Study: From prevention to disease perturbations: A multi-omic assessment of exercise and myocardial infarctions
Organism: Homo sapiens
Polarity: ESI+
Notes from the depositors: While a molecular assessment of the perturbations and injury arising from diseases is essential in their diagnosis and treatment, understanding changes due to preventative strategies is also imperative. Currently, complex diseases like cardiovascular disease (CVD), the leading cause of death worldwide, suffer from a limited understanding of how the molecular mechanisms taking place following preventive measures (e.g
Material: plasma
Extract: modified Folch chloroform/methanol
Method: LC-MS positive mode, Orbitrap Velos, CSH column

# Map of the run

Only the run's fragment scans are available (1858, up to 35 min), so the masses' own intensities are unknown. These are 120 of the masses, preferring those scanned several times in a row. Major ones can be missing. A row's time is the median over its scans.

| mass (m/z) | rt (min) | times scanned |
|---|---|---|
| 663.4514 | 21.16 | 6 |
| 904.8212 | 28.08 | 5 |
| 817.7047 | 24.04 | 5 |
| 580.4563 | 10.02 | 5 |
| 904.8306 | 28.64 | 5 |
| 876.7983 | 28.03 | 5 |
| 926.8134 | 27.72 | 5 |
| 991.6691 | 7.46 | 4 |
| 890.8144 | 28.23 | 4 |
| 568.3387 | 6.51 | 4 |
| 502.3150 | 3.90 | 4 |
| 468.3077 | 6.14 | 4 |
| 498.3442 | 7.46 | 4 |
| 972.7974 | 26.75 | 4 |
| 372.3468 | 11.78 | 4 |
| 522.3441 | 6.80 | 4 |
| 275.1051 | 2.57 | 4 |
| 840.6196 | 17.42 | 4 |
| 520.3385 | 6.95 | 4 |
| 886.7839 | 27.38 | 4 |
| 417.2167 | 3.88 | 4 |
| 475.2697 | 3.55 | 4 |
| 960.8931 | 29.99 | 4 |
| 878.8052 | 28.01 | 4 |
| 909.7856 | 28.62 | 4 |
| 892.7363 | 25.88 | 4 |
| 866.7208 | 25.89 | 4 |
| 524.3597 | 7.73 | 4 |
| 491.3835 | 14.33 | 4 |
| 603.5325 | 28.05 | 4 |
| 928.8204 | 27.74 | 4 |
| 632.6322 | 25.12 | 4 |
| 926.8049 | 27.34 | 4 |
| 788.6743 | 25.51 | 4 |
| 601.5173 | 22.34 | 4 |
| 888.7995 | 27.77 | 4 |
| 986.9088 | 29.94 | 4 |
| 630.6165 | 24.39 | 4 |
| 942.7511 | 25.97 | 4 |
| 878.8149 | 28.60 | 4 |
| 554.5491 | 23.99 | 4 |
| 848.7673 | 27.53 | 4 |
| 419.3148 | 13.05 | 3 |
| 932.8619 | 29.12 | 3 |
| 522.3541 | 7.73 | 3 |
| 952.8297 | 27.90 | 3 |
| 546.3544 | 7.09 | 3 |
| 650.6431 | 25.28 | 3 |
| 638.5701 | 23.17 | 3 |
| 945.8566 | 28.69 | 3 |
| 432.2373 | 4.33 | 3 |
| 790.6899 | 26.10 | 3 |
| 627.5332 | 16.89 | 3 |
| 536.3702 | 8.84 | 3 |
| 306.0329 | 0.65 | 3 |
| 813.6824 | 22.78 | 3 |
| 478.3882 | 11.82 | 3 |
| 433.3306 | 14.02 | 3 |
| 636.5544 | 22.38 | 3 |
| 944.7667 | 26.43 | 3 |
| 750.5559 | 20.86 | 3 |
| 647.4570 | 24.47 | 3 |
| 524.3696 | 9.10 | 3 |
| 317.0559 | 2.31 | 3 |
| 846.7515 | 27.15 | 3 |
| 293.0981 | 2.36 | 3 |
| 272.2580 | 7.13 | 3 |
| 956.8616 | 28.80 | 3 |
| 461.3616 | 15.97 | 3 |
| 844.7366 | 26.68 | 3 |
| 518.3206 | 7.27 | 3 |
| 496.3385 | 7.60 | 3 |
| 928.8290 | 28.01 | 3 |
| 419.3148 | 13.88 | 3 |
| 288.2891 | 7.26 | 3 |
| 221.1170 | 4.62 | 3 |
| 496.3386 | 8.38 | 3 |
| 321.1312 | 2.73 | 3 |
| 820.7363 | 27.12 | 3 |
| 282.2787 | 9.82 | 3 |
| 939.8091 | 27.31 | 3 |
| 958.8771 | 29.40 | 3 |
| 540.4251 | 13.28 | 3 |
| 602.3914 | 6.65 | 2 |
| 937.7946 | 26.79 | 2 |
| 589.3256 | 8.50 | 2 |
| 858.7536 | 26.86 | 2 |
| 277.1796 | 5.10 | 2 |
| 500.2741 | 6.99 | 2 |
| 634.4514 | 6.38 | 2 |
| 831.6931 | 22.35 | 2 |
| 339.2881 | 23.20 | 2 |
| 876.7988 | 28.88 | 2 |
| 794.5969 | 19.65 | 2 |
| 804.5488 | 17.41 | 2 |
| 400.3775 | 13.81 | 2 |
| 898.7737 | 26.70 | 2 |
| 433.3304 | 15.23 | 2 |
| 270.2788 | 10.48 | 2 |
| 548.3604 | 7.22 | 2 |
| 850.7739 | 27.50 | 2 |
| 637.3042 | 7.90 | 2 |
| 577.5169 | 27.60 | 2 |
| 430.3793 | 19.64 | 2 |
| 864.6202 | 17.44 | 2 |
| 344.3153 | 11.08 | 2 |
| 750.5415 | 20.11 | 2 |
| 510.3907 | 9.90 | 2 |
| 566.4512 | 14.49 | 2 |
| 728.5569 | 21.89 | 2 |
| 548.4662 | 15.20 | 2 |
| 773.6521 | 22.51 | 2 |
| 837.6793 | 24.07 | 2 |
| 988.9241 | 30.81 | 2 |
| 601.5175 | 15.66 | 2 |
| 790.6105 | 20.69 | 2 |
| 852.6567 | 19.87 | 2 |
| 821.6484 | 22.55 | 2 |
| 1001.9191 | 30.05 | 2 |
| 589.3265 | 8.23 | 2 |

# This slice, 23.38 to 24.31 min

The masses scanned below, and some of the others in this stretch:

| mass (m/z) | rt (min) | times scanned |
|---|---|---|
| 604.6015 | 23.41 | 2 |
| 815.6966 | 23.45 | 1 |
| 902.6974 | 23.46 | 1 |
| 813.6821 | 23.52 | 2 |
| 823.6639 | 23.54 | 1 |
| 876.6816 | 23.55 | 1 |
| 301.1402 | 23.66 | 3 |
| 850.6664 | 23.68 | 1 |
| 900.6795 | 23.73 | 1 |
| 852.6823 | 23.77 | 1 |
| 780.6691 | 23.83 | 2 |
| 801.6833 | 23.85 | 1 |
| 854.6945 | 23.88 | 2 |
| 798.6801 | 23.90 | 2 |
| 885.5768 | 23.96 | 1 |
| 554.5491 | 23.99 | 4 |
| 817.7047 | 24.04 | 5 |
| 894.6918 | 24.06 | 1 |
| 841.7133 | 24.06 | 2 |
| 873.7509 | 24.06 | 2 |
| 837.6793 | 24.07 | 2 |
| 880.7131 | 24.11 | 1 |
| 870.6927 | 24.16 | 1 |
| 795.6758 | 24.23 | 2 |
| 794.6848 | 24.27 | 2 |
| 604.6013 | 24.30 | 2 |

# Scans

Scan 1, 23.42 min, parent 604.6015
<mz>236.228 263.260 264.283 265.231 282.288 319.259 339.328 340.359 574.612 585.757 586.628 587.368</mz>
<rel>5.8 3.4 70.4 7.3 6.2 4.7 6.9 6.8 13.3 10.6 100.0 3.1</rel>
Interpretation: The ion is C40H78NO2+. A better scan would help confirm this. Some main peaks are unassigned, so the spectrum may be mixed.

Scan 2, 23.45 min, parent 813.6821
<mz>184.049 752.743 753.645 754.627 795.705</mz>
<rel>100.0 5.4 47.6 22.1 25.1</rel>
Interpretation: Likely the lipid SM 42:2;O2 (C47H93N2O6P, [M+H]+). A better scan would help confirm this.

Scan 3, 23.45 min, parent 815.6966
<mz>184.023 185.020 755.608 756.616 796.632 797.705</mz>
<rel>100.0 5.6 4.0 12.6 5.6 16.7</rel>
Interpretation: Tentative composition C47H96N2O6P+.

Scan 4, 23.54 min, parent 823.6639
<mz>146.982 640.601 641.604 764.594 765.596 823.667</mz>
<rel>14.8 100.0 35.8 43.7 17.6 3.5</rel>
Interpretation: Likely formula C46H93N2O6P ([M+Na]+, ion C46H93N2NaO6P+).
Peak formulas, by exact mass: m/z 146.982 C2H5NaO4P+ | m/z 764.594 C43H84NNaO6P+ | m/z 823.667 C46H93N2NaO6P+ (precursor)

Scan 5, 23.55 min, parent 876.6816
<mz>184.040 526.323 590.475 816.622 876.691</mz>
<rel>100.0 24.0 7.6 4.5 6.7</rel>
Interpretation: Likely the lipid PC O-44:6 (C52H94NO7P, [M+H]+). A better scan would help confirm this.
Peak formulas, by exact mass: m/z 184.040 C11H6NO2+ | m/z 876.691 C52H95NO7P+ (precursor)

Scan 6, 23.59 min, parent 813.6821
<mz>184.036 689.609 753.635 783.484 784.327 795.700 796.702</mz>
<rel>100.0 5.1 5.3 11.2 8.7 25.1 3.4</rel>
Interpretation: Likely formula C47H93N2O6P ([M+H]+, ion C47H94N2O6P+). Class: Sphingolipids.
Peak formulas, by exact mass: m/z 184.036 C4H11NO5P+

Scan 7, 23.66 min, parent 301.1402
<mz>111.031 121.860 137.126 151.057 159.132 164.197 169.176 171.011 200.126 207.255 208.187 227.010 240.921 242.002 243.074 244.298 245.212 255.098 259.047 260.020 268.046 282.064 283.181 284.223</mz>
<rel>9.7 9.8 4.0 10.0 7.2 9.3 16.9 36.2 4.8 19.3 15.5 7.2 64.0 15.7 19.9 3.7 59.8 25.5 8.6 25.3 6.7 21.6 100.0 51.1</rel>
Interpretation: Tentative composition C16H22NaO4+. A better scan would help confirm this.

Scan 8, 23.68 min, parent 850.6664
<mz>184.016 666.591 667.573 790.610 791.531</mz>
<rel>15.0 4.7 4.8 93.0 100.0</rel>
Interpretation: Tentative composition C50H93NO7P+.
Peak formulas, by exact mass: m/z 184.016 C7H7NO3P+ | m/z 666.591 C41H81NO3P+ | m/z 790.610 C47H85NO6P+

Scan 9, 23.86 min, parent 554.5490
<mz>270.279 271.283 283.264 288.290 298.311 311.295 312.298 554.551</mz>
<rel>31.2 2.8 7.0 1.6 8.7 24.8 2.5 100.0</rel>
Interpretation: Tentative composition C35H72NO3+. A better scan would help confirm this.
Peak formulas, by exact mass: m/z 270.279 C17H36NO+ | m/z 283.264 C18H35O2+ | m/z 288.290 C17H38NO2+ | m/z 298.311 C19H40NO+ | m/z 311.295 C20H39O2+ | m/z 554.551 C35H72NO3+ (precursor)

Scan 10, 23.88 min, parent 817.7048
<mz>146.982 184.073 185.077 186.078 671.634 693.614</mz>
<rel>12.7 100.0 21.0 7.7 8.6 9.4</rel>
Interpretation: Tentative composition C47H96N2O6P+. The selected precursor is its M+2 isotope peak.

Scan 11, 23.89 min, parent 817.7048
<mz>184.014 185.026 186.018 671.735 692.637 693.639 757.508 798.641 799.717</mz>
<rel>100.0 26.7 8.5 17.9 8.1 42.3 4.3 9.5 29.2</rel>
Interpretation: Tentative composition C47H96N2O6P+. The selected precursor is its M+2 isotope peak.

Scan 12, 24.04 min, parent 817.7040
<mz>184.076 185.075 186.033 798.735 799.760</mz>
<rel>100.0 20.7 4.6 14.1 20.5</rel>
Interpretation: Tentative composition C47H96N2O6P+. The selected precursor is its M+2 isotope peak.

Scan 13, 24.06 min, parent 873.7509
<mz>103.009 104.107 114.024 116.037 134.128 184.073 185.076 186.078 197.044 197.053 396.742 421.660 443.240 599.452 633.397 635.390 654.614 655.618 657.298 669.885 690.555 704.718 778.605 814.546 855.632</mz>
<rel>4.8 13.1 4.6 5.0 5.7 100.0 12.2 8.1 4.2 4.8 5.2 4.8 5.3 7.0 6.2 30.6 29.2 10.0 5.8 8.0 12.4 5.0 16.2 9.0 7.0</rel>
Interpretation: Small ions: 134.128 C5H16N3O+, 104.107 C5H14NO+. Formula: undetermined. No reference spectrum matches.

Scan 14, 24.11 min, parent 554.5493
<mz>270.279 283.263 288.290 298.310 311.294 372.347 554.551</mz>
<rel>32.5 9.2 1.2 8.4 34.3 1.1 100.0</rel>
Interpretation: Tentative composition C35H72NO3+. A better scan would help confirm this.
Peak formulas, by exact mass: m/z 270.279 C17H36NO+ | m/z 283.263 C18H35O2+ | m/z 298.310 C19H40NO+ | m/z 311.294 C20H39O2+ | m/z 554.551 C35H72NO3+ (precursor)

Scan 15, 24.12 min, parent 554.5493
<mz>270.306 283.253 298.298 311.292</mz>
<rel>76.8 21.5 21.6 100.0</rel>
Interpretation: Tentative composition C35H72NO3+. A better scan would help confirm this.

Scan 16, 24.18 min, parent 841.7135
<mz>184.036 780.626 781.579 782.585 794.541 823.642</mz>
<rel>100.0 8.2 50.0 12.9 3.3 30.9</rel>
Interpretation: A weak lead: SM 44:1;O3, C49H99N2O7P, [M+H-H2O]+.
Peak formulas, by exact mass: m/z 184.036 C4H11NO5P+

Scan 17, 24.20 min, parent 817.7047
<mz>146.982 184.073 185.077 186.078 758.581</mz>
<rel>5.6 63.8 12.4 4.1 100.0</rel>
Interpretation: Tentative composition C47H96N2O6P+. The selected precursor is its M+2 isotope peak.

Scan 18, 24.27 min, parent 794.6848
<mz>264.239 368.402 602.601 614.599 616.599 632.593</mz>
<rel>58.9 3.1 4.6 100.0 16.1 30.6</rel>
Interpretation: Tentative composition C48H92NO7+. A better scan would help confirm this.

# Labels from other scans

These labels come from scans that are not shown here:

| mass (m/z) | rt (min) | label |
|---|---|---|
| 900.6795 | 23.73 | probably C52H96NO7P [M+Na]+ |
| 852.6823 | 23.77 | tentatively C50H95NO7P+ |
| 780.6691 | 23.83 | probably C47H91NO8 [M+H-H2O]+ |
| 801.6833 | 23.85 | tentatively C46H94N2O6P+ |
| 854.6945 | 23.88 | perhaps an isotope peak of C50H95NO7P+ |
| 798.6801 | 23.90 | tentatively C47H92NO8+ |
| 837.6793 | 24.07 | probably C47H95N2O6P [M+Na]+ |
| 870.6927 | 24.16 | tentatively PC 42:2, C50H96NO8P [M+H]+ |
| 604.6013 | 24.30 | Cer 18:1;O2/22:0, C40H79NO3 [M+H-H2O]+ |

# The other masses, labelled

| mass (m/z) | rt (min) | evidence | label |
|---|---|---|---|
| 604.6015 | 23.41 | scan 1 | probably C40H78NO2+ (the spectrum may be mixed) |
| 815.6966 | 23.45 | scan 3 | tentatively C47H96N2O6P+ |
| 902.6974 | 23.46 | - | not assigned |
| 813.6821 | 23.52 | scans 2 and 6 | likely SM 42:2;O2, C47H93N2O6P [M+H]+ |
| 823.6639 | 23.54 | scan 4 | probably C46H93N2O6P [M+Na]+ |
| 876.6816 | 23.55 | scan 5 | likely PC O-44:6, C52H94NO7P [M+H]+ |
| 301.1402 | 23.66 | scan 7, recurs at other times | tentatively C16H22NaO4+ (perhaps background, or a peak's tail) |
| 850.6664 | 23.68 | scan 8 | tentatively C50H93NO7P+ |
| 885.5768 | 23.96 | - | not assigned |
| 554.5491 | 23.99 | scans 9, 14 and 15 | tentatively C35H72NO3+ |
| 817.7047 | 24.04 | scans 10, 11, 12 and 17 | perhaps an isotope peak of C47H96N2O6P+ |
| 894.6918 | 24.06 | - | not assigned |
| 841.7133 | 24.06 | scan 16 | tentatively SM 44:1;O3, C49H99N2O7P [M+H-H2O]+ |
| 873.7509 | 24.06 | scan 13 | not assigned |
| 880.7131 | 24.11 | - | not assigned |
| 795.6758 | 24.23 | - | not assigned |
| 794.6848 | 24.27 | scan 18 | tentatively C48H92NO7+ |